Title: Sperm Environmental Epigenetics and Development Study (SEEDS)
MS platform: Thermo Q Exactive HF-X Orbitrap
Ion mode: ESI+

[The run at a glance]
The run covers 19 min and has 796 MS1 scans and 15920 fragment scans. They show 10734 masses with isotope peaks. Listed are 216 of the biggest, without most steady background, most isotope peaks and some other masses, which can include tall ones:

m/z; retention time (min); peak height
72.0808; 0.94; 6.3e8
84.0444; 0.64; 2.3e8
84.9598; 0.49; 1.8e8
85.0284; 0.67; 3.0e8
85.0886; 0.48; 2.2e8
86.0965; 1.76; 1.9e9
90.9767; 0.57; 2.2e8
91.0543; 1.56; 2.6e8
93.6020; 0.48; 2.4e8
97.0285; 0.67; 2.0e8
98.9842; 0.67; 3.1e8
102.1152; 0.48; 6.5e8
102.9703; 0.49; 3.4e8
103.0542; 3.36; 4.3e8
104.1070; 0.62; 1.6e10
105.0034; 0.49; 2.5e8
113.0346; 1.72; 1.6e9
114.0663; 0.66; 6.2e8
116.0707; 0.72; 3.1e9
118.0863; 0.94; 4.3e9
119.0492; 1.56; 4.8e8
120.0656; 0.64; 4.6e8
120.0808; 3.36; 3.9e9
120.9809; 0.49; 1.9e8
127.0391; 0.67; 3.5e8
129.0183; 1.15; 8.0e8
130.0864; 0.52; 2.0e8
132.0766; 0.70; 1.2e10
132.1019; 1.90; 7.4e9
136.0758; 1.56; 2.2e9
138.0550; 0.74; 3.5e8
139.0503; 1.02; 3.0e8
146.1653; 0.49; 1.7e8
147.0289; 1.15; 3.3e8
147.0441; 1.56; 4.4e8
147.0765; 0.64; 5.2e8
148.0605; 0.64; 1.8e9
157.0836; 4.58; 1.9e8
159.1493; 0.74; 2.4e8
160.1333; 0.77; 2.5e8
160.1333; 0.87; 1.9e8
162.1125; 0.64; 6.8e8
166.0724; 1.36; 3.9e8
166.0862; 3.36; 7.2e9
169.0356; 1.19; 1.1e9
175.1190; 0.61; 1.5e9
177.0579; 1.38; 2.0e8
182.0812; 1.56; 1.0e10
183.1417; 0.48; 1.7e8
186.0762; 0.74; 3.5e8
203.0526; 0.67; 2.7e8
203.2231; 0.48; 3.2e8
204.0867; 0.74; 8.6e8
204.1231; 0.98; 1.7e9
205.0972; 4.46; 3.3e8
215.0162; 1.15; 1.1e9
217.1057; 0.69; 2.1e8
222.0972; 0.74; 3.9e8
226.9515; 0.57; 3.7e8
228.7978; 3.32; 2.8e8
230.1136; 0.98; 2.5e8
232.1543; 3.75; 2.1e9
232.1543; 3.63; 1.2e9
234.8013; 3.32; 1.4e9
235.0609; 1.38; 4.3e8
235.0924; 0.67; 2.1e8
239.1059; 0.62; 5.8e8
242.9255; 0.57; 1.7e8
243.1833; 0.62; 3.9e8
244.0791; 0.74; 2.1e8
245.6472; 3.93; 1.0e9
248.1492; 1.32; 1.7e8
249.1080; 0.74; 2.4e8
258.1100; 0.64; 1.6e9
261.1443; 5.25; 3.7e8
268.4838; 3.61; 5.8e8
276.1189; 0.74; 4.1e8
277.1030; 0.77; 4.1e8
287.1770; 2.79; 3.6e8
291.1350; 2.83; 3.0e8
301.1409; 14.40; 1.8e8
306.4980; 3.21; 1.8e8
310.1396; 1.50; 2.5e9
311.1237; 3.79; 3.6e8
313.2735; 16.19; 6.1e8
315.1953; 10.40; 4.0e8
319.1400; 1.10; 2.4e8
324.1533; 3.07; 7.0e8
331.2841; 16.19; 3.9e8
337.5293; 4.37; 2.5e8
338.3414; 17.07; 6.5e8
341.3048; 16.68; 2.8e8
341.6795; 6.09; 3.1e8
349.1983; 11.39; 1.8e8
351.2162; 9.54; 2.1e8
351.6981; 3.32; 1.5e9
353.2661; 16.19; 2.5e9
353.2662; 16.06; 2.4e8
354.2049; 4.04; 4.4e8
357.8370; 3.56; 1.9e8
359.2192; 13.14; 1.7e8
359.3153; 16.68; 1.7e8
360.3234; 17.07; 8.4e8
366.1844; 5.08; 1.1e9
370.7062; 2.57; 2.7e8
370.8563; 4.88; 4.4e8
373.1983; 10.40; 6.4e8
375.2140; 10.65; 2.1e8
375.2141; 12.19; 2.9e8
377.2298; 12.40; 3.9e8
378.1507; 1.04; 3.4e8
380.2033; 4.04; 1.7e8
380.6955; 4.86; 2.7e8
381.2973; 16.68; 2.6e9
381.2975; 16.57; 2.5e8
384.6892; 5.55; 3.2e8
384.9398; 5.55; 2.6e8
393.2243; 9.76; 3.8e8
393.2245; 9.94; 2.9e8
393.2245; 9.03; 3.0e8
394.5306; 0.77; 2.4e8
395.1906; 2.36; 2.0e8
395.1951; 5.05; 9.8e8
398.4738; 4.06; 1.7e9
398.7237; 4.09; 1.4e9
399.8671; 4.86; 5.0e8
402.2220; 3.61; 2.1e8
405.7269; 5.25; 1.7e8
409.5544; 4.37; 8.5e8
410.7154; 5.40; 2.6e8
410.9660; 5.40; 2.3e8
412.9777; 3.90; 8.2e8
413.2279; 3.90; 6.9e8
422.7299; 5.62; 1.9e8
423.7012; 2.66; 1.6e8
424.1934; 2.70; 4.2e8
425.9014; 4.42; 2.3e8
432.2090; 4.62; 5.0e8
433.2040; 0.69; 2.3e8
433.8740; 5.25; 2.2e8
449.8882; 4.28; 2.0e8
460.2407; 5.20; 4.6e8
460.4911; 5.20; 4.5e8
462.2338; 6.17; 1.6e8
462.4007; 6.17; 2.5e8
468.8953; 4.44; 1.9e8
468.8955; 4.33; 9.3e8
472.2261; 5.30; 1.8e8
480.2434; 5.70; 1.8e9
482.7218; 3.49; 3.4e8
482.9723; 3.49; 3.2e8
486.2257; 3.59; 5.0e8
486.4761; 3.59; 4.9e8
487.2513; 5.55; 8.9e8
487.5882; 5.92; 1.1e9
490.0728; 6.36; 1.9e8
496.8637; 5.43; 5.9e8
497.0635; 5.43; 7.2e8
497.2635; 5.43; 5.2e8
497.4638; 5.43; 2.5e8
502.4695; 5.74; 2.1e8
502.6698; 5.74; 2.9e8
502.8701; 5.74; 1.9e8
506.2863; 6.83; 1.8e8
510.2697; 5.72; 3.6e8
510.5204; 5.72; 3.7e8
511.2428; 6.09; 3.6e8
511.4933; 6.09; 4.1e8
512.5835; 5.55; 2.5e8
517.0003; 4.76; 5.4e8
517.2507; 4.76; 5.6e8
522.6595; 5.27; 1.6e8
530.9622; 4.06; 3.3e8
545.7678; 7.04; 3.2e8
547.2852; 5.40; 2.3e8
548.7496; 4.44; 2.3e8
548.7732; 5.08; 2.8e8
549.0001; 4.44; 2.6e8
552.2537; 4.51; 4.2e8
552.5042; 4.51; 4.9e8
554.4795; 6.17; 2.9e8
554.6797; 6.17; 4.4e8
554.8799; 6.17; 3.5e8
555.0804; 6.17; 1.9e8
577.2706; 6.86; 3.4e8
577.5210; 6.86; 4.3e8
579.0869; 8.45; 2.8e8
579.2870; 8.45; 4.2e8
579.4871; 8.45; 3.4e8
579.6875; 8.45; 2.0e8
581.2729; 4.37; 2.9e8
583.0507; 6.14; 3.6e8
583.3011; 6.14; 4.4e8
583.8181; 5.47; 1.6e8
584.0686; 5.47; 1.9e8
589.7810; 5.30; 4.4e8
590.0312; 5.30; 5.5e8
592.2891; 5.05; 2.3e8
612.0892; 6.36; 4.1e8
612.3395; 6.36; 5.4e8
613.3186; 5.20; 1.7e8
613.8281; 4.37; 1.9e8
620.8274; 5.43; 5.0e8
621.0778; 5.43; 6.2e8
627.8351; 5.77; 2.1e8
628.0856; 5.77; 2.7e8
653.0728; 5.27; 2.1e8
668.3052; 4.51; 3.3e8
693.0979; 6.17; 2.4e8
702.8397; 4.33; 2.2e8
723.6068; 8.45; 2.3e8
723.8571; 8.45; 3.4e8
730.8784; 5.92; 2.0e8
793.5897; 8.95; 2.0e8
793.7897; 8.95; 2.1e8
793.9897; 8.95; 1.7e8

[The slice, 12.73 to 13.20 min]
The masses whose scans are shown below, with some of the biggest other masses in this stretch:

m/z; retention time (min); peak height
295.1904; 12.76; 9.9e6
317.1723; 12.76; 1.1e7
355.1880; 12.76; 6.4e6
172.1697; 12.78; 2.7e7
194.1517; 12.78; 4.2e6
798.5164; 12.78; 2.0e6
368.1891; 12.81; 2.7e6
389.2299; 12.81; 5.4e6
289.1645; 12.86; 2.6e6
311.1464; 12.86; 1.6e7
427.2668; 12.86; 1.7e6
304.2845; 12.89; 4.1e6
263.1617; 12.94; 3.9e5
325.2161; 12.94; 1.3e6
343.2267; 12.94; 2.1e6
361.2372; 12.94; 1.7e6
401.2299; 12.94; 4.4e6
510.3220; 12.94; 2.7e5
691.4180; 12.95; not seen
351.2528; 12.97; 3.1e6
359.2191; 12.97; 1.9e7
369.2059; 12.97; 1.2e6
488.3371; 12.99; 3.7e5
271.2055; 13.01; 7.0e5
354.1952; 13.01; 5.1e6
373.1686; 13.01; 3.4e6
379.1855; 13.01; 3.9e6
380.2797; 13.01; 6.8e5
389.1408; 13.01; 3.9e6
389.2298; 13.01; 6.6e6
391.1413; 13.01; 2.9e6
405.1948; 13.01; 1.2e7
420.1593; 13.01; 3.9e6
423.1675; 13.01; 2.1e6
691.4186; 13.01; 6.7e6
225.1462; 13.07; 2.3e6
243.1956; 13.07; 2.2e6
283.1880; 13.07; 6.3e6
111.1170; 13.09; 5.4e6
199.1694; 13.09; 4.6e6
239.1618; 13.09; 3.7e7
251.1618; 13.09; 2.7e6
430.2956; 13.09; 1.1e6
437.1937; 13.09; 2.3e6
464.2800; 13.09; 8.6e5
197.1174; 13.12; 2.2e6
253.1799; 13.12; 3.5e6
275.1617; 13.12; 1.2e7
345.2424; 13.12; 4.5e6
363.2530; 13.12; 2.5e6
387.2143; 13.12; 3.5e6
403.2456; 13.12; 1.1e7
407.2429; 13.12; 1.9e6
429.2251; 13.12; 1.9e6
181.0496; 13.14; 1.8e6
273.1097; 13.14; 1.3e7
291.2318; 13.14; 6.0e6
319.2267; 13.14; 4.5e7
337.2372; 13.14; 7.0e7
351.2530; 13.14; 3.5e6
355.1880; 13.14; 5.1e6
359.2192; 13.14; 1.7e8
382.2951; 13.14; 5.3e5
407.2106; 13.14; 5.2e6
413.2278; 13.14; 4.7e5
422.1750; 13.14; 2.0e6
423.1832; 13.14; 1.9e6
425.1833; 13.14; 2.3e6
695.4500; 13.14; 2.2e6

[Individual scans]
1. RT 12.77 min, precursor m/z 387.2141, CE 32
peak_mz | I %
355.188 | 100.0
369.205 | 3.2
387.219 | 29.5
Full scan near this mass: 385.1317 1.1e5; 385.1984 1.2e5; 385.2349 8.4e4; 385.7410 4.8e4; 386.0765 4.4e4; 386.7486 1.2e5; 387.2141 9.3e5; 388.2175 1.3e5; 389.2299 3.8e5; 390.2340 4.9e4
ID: Composition C21H32NaO5+; not identified further. This scan alone may not settle the call.
Peaks: 355.188 C20H28NaO4+ (CH4O lost) | 387.219 precursor

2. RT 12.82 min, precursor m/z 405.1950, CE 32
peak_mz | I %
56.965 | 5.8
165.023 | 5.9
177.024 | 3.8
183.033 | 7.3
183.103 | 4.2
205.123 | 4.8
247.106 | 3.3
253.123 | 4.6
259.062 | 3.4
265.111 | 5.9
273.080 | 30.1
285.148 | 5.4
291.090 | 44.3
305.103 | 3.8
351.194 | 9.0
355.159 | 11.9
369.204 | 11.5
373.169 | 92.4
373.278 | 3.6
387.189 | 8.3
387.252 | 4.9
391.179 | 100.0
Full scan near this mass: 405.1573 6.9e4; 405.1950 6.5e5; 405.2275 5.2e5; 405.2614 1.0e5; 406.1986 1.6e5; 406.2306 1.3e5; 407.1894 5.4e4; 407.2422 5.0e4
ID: Neutral losses: CH4O to 373.169. Formula candidates: C20H29N4O3S+ 0.27. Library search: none. The spectrum may be mixed.

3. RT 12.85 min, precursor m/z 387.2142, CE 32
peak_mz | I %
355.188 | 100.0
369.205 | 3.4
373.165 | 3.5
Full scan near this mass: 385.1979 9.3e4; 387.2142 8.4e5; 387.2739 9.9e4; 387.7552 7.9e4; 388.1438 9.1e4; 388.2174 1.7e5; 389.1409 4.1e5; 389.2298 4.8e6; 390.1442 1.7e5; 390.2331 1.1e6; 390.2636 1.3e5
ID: Composition C21H32NaO5+; not identified further. This scan alone may not settle the call.
Peaks: 355.188 C20H28NaO4+ (CH4O lost)

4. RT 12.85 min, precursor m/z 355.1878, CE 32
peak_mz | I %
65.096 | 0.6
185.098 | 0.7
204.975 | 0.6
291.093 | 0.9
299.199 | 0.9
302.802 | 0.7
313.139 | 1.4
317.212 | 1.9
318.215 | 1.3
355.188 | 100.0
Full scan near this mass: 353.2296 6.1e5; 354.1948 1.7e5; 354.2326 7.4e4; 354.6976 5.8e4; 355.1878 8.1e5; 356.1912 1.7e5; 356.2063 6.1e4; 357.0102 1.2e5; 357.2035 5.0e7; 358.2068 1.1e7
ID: Appears at about the same time as scan 1, which has this ion among its fragments, so it may be a piece formed before the scan. Without that clue: Best ion formula, uncertain: C20H28NaO4+. This scan alone may not settle the call.

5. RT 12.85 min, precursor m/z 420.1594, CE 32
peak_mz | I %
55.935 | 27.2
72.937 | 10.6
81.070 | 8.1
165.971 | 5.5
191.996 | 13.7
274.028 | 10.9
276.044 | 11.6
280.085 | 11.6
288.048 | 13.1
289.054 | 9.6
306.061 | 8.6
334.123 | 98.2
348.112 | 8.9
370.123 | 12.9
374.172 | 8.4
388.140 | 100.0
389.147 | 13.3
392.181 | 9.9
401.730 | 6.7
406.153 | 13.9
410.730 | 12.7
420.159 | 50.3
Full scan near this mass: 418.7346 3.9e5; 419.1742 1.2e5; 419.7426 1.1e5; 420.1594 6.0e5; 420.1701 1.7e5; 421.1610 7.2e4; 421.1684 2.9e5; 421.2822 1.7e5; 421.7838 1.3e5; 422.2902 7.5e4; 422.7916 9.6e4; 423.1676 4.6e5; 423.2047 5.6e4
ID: Likely iron adduct ion: FeC18H35NO4Cl+.

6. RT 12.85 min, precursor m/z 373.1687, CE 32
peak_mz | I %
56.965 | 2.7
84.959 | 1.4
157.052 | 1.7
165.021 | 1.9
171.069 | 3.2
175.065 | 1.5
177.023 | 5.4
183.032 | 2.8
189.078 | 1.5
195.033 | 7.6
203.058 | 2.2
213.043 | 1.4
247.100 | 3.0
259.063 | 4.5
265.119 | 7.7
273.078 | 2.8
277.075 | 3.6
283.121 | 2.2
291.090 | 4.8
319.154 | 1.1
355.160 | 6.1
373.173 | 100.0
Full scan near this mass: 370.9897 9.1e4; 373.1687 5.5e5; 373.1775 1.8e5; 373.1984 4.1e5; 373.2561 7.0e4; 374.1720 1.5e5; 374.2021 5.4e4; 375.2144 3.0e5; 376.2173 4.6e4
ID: Likely calcium adduct ion: CaC17H32NO3Cl+. The spectrum may be mixed.

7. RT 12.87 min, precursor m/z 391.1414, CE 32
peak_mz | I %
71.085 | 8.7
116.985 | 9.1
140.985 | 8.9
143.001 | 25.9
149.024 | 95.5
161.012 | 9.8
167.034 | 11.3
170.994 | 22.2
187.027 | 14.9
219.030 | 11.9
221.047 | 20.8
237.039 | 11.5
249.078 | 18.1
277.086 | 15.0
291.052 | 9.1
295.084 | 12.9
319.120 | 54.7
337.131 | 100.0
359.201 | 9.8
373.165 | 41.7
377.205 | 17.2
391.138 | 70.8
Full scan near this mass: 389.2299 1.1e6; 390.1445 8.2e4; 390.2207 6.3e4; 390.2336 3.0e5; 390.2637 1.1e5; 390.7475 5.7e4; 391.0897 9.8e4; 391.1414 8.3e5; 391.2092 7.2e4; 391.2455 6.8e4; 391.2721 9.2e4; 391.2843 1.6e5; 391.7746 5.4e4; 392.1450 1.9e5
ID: By mass alone: 71.085 C5H11+. No formula scored well. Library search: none.

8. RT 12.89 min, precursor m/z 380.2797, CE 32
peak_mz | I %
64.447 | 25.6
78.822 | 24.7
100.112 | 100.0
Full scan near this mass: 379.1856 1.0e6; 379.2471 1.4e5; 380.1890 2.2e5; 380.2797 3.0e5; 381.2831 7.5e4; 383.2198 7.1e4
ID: Best ion formula, uncertain: C22H38NO4+. This scan alone may not settle the call.
Peaks: 100.112 C6H14N+

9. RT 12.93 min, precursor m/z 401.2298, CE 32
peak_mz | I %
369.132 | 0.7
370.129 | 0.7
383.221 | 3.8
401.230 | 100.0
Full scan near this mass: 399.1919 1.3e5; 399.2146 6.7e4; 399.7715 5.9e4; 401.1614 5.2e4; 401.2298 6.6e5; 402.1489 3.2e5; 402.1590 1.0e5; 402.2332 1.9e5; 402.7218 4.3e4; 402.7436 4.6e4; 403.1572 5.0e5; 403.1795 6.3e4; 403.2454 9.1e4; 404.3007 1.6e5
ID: Best ion formula, uncertain: C22H34NaO5+.
Peaks: 383.221 C22H32NaO4+ (H2O lost) | 401.230 precursor

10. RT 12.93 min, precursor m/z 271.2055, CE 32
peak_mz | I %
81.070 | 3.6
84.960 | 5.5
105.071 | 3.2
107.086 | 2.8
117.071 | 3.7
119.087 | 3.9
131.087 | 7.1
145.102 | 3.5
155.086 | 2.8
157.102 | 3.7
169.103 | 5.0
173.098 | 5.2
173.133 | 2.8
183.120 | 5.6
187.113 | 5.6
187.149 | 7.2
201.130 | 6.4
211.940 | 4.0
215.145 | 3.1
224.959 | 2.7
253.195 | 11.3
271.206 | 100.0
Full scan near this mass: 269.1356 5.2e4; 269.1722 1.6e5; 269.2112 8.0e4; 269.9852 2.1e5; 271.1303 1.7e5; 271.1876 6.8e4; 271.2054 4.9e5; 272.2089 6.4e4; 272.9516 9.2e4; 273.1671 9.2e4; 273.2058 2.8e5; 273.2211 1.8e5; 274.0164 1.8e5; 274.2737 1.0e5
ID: Composition C19H27O+; not identified further. This scan alone may not settle the call.

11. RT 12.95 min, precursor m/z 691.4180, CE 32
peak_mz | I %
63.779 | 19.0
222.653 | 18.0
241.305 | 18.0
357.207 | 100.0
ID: Best ion formula, uncertain: C40H60NaO8+. This scan alone may not settle the call.
Peaks: 357.207 C22H29O4+

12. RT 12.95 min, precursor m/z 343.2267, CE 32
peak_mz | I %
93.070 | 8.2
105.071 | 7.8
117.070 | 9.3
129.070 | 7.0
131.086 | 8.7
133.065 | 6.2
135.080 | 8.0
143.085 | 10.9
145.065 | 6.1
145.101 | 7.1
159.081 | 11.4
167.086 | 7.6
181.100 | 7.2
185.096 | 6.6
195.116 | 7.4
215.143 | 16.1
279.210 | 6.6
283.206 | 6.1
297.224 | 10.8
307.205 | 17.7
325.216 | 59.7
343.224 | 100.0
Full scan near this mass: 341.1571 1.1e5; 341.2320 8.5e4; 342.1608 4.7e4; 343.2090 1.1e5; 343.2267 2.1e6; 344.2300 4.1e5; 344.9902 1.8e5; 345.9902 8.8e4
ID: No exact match. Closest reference: Prostaglandin E2, CCCCCC(O)C=CC1C(O)CC(=O)C1CC=CCCCC(=O)O ([M+H-2H2O]+ 317.2111), shifted by +26.0157 (+C2H2). Ion formula C22H31O3+. Reads as C2H2 more (two carbons and a double bond). The scaffold is a hypothesis.
Peaks: 93.070 C7H9+ | 105.071 C8H9+ | 117.070 C9H9+ | 129.070 C10H9+ | 131.086 C10H11+ | 133.065 C9H9O+ | 143.085 C11H11+ | 145.065 C10H9O+ | 145.101 C11H13+ | 159.081 C11H11O+ | 185.096 C13H13O+ | 215.143 C15H19O+ | 279.210 C21H27+ (CH2O2 + H2O lost) | 283.206 C20H27O+ (C2H4O2 lost) | 307.205 C22H27O+ (2 H2O lost) | 325.216 C22H29O2+ (H2O lost) | 343.224 precursor

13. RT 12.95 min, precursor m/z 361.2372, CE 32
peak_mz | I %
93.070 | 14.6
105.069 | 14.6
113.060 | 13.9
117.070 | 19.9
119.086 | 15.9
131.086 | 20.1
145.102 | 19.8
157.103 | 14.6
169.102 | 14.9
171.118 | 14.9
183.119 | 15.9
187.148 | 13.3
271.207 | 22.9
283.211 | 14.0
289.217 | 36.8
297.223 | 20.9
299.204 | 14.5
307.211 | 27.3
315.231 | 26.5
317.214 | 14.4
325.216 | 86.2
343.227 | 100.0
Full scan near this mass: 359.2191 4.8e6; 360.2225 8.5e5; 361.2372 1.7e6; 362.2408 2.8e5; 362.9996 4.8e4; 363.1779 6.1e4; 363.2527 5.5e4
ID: Neutral losses: H2O to 343.227, 2 H2O to 325.216, CH2O2 to 315.231. Formula candidates: C22H33O4+ 0.96. Top candidate: [M+H]+ of C22H32O4. Under C22H33O4+: assigned product ions: 343.227 C22H31O3+, 325.216 C22H29O2+, 315.231 C21H31O2+, 289.217 C19H29O2+, 187.148 C14H19+, 169.102 C13H13+, 131.086 C10H11+, 119.086 C9H11+, 117.070 C9H9+, 113.060 C6H9O2+, 105.069 C8H9+, 93.070 C7H9+. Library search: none.

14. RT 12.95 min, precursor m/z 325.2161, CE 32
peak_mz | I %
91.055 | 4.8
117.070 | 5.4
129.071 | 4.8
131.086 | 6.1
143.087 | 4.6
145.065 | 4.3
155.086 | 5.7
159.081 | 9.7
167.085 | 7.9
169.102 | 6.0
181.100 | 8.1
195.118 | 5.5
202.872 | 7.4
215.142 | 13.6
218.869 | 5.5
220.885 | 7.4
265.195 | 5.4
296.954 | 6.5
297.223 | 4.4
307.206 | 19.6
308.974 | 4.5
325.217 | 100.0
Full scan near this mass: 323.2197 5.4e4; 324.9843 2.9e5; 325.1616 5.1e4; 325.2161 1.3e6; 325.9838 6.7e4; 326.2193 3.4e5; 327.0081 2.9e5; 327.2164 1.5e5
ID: Appears at about the same time as scan 12, which has this ion among its fragments, so it may be a piece formed before the scan. From this scan alone: Composition C22H29O2+; not identified further. This scan alone may not settle the call.

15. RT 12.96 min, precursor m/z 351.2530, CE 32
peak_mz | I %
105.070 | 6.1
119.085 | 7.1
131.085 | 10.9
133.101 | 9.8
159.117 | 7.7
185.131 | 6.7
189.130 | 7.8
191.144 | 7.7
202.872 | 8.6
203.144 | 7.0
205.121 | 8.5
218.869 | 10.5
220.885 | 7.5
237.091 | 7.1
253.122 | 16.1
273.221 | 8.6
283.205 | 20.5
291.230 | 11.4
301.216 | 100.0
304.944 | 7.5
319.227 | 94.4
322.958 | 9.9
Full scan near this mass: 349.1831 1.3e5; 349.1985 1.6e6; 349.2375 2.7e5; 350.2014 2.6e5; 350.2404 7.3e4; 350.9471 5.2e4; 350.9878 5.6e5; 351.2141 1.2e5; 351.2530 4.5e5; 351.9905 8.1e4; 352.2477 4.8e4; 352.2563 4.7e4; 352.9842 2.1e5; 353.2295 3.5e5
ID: Likely formula C21H34O4 ([M+H]+, ion C21H35O4+). Class: Fatty Acyls.
Peaks: 105.070 C8H9+ | 119.085 C9H11+ | 131.085 C10H11+ | 133.101 C10H13+ | 159.117 C12H15+ | 191.144 C13H19O+ | 203.144 C14H19O+ | 273.221 C19H29O+ (C2H6O3 lost) | 283.205 C20H27O+ | 301.216 C20H29O2+ | 319.227 C20H31O3+ (CH4O lost)
Candidates for C21H34O4 [M+H]+, with the chance of each: CCCCCC(=O)CCC1CCC(=O)C1CC=CCCCC(=O)OC (in silico), p=0.14 | CCCCCC(=O)C=CC1C(O)CCC1CC=CCCCC(=O)OC, p=0.06 | not listed, p=0.80

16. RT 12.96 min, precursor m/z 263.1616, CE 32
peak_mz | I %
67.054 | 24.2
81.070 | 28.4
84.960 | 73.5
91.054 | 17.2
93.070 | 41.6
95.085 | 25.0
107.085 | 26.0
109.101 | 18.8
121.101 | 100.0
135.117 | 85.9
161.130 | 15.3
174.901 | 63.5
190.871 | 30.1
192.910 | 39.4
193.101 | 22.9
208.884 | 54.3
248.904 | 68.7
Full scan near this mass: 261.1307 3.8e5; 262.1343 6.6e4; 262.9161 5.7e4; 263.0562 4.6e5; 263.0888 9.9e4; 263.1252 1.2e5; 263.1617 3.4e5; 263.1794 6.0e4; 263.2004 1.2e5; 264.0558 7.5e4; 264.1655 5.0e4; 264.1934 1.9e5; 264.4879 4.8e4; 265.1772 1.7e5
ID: Reads as inorganic or metal-containing ion. This scan alone may not settle the call. The spectrum may be mixed.

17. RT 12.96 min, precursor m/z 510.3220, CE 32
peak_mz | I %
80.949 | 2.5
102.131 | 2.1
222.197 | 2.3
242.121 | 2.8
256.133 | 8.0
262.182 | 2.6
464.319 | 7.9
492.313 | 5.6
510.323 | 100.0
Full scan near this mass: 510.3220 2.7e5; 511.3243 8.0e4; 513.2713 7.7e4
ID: Best ion formula, uncertain: C31H44NO5+.

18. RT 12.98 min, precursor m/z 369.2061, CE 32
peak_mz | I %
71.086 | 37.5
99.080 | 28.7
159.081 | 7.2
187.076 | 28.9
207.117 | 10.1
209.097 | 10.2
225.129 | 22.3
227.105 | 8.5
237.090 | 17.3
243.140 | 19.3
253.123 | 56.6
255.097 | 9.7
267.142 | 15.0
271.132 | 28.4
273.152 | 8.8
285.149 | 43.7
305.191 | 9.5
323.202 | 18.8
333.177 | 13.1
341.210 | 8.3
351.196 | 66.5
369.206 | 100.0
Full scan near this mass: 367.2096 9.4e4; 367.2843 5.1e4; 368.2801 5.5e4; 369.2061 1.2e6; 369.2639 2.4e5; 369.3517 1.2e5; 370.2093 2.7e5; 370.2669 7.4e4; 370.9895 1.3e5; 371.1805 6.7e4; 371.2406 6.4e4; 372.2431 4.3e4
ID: Composition C23H29O4+; not identified further.
Peaks: 71.086 C5H11+ | 99.080 C6H11O+ | 159.081 C11H11O+ | 187.076 C12H11O2+ | 207.117 C16H15+ | 209.097 C15H13O+ | 253.123 C17H17O2+ | 285.149 C18H21O3+ (C5H8O lost) | 305.191 C22H25O+ (CH2O2 + H2O lost) | 323.202 C22H27O2+ (CH2O2 lost) | 351.196 C23H27O3+ (H2O lost) | 369.206 precursor

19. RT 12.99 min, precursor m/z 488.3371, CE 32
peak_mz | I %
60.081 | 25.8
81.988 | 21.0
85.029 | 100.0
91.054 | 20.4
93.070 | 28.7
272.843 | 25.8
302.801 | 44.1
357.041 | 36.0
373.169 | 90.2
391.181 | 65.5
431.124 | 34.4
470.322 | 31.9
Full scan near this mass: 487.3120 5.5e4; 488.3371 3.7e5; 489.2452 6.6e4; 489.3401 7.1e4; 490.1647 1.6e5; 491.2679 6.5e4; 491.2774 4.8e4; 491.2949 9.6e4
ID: Best ion formula, uncertain: C29H46NO5+.

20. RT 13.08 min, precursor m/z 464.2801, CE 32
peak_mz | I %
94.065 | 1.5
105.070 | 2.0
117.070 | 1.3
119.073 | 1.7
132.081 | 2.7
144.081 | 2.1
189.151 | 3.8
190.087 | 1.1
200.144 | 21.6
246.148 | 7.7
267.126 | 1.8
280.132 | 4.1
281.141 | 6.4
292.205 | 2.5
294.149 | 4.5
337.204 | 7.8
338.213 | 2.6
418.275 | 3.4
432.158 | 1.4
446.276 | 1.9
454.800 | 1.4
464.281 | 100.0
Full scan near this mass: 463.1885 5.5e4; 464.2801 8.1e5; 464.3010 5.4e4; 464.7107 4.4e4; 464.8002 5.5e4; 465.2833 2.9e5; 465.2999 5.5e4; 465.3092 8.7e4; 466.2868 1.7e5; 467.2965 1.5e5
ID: Likely formula C29H37NO4 ([M+H]+, ion C29H38NO4+).
Peaks: 94.065 C6H8N+ | 105.070 C8H9+ | 117.070 C9H9+ | 132.081 C9H10N+ | 144.081 C10H10N+ | 189.151 C13H19N+• | 190.087 C11H12NO2+ | 200.144 C14H18N+ | 246.148 C15H20NO2+ | 281.141 C18H19NO2+• | 292.205 C21H26N+ | 294.149 C19H20NO2+ | 337.204 C22H27NO2+• | 418.275 C28H36NO2+ (CH2O2 lost) | 464.281 precursor

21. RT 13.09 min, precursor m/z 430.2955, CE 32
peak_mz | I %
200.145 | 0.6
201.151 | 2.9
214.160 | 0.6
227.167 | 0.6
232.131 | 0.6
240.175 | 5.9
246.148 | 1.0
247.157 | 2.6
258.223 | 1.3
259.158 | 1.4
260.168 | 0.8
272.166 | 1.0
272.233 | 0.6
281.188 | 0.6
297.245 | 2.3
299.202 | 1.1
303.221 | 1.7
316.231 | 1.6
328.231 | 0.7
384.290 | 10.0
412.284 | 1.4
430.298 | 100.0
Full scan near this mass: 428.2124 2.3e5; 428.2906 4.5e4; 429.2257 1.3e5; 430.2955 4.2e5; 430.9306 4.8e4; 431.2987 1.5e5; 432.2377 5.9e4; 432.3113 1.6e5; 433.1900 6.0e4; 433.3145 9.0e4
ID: Composition C26H40NO4+; not identified further.
Peaks: 201.151 C14H19N+• | 240.175 C17H22N+ | 246.148 C15H20NO2+ | 247.157 C15H21NO2+• | 297.245 C21H31N+• | 299.202 C20H27O2+ | 384.290 C25H38NO2+ (CH2O2 lost) | 412.284 C26H38NO3+ (H2O lost) | 430.298 precursor

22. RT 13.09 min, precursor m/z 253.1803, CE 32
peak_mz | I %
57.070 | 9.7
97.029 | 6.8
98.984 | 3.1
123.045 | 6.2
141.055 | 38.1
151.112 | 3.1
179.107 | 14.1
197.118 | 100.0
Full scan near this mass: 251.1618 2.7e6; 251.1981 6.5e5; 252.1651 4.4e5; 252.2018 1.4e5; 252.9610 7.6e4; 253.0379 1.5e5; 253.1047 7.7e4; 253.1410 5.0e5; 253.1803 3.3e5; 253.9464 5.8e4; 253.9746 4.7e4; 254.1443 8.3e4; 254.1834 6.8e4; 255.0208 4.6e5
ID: Likely formula C15H24O3 ([M+H]+, ion C15H25O3+).
Peaks: 57.070 C4H9+ | 97.029 C5H5O2+ | 123.045 C7H7O2+ | 141.055 C7H9O3+ | 179.107 C11H15O2+ (C4H10O lost) | 197.118 C11H17O3+ (C4H8 lost)
Candidates for C15H24O3 [M+H]+, with the chance of each: 5,7-ditert-butyl-8-oxabicyclo[3.2.1]octane-3,6-dione, CC(C)(C)C1C(=O)C2(C(C)(C)C)CC(=O)CC1O2, p=0.09 | CC(C)(C)CC(=O)C=CC=CC(=O)OC(C)(C)C (in silico), p=0.04 | not listed, p=0.87

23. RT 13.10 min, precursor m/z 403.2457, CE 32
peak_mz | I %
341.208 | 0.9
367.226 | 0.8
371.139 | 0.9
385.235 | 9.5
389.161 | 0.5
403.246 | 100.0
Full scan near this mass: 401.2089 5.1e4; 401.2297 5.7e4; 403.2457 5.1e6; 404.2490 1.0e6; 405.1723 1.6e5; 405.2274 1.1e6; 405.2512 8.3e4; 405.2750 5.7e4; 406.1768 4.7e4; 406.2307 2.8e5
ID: Likely formula C22H36O5 ([M+Na]+, ion C22H36NaO5+). Class: Fatty Acyls.
Peaks: 341.208 C20H30NaO3+ (C2H6O2 lost) | 385.235 C22H34NaO4+ (H2O lost) | 403.246 precursor

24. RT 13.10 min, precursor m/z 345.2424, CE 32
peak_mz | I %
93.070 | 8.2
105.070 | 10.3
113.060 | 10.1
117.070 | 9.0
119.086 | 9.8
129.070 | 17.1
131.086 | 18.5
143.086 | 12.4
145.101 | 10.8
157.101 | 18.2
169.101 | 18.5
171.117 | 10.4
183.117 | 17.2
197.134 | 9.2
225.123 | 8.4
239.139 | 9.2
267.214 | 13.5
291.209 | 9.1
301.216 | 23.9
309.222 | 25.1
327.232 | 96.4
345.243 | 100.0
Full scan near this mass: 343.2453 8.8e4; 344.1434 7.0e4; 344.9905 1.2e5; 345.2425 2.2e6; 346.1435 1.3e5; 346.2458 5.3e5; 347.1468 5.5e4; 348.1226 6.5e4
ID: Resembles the [M+H-H2O]+ spectrum of PGB1 (CCCCCC(O)C=CC1=C(CCCCCCC(=O)O)C(=O)CC1, m/z 319.2268); the precursor differs by +C2H2. Ion formula C22H33O3+. Likely change: C2H2 more (two carbons and a double bond). The formula is firmer than the structure.
Peaks: 93.070 C7H9+ | 105.070 C8H9+ | 113.060 C6H9O2+ | 117.070 C9H9+ | 119.086 C9H11+ | 129.070 C10H9+ | 131.086 C10H11+ | 143.086 C11H11+ | 145.101 C11H13+ | 157.101 C12H13+ | 169.101 C13H13+ | 171.117 C13H15+ | 183.117 C14H15+ | 197.134 C15H17+ | 301.216 C20H29O2+ (C2H4O lost) | 309.222 C22H29O+ (2 H2O lost) | 327.232 C22H31O2+ (H2O lost) | 345.243 precursor

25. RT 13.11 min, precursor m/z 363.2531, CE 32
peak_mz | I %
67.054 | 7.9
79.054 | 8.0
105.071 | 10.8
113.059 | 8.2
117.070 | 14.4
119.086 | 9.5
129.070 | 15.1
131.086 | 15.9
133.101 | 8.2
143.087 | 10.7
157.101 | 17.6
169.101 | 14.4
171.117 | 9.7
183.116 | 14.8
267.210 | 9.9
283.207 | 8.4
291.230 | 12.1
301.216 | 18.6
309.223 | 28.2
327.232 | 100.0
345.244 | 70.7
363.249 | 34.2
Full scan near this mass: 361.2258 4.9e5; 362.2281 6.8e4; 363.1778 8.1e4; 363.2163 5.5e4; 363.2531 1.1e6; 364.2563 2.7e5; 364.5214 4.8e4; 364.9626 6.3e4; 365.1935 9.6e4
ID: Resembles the [M+H-H2O]+ spectrum of dinoprost (CCCCCC(O)C=CC1C(O)CC(O)C1CC=CCCCC(=O)O, m/z 337.2373); the precursor differs by +C2H2. Ion formula C22H35O4+. Treat the relationship as a lead only.
Peaks: 67.054 C5H7+ | 79.054 C6H7+ | 105.071 C8H9+ | 113.059 C6H9O2+ | 117.070 C9H9+ | 119.086 C9H11+ | 129.070 C10H9+ | 131.086 C10H11+ | 133.101 C10H13+ | 157.101 C12H13+ | 169.101 C13H13+ | 171.117 C13H15+ | 183.116 C14H15+ | 267.210 C20H27+ | 301.216 C20H29O2+ (C2H6O2 lost) | 327.232 C22H31O2+ (2 H2O lost) | 345.244 C22H33O3+ (H2O lost)

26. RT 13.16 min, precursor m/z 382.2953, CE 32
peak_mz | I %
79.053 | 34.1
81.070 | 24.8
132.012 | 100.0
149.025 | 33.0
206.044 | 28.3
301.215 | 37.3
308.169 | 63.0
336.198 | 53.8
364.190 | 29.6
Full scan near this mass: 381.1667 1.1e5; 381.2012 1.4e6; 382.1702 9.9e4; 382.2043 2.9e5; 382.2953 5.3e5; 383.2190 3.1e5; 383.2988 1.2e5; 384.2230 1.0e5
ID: Best ion formula, uncertain: C22H40NO4+.

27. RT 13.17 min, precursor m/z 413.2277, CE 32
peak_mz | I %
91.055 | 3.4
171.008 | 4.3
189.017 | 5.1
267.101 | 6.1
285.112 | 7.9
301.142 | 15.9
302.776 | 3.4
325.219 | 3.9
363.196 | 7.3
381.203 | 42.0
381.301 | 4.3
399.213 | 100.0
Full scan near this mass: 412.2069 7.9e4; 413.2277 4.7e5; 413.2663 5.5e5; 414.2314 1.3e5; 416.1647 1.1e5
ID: Neutral losses: CH4O to 381.203. No formula scored well. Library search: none. The spectrum may be mixed.

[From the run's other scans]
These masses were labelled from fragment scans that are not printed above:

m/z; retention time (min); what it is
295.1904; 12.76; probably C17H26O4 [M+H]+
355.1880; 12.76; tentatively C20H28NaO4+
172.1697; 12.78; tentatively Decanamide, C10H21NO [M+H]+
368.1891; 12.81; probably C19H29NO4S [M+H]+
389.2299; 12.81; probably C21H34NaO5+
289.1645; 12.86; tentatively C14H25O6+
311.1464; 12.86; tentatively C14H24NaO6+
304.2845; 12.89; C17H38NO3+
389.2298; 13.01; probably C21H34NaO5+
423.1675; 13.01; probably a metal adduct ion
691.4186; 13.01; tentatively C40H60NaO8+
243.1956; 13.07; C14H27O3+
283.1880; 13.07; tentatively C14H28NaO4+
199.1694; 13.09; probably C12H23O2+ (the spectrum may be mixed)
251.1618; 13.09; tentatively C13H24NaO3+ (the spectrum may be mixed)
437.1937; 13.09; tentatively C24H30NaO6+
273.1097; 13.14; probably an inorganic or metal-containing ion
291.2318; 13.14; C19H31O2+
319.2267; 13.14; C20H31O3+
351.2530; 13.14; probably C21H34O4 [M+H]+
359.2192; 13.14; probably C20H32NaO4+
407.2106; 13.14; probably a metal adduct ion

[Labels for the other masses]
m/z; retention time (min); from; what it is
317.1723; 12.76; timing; probably [M+Na]+ of the molecule that gives 295.1904 (C17H26O4)
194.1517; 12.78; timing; probably [M+Na]+ of the molecule that gives 172.1697 (tentatively Decanamide)
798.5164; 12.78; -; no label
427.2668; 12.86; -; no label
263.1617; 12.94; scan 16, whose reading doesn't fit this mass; no label
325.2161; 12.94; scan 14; probably C22H29O2+
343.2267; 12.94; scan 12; C22H31O3+
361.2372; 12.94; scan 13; no label
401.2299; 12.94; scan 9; tentatively C22H34NaO5+
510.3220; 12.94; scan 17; tentatively C31H44NO5+
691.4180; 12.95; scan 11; tentatively C40H60NaO8+ (not in the survey scan, so doubtful)
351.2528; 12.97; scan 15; probably C21H34O4 [M+H]+
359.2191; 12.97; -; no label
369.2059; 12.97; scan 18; C23H29O4+
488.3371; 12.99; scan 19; tentatively C29H46NO5+
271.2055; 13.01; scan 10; probably C19H27O+
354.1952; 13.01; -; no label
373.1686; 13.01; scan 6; probably a calcium adduct ion
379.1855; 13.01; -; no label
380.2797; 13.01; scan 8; tentatively C22H38NO4+
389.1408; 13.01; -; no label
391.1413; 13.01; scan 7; no label
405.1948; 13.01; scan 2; no label
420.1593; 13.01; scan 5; probably an iron adduct ion
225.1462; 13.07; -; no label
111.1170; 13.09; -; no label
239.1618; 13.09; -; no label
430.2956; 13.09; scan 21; C26H40NO4+
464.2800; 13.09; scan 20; probably C29H37NO4 [M+H]+
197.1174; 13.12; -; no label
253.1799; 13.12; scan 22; probably C15H24O3 [M+H]+
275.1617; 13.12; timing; probably [M+Na]+ of the molecule that gives 253.1799 (C15H24O3)
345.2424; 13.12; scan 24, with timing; C22H33O3+, probably an in-source fragment of the molecule that gives 363.2530 (C22H35O4+)
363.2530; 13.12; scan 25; C22H35O4+
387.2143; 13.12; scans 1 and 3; probably C21H32NaO5+
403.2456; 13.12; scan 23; probably C22H36O5 [M+Na]+
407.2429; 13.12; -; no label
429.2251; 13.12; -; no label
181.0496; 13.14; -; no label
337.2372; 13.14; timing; probably [M+H]+ of the molecule that gives 359.2192 (C20H32O4)
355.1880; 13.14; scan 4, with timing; C20H28NaO4+, probably an in-source fragment of the molecule that gives 387.2143 (C21H32NaO5+)
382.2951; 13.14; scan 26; tentatively C22H40NO4+
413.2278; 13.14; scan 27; no label
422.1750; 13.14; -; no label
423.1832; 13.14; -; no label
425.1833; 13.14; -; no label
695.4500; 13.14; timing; probably [2M+Na]+ of the molecule that gives 359.2192 (C20H32O4)

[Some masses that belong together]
- At 12.76 min, 2 masses probably come from one molecule, C17H26O4: 295.1904 [M+H]+ and 317.1723 [M+Na]+.
- At 12.78 min, 2 masses probably come from one molecule, tentatively Decanamide (C10H21NO): 172.1697 [M+H]+ and 194.1517 [M+Na]+.
- At 13.12 min, 2 masses probably come from one molecule, C15H24O3: 253.1799 [M+H]+ and 275.1617 [M+Na]+.
- At 13.14 min, 3 masses probably come from one molecule, C20H32O4: 359.2192 [M+Na]+, 337.2372 [M+H]+ and 695.4500 [2M+Na]+.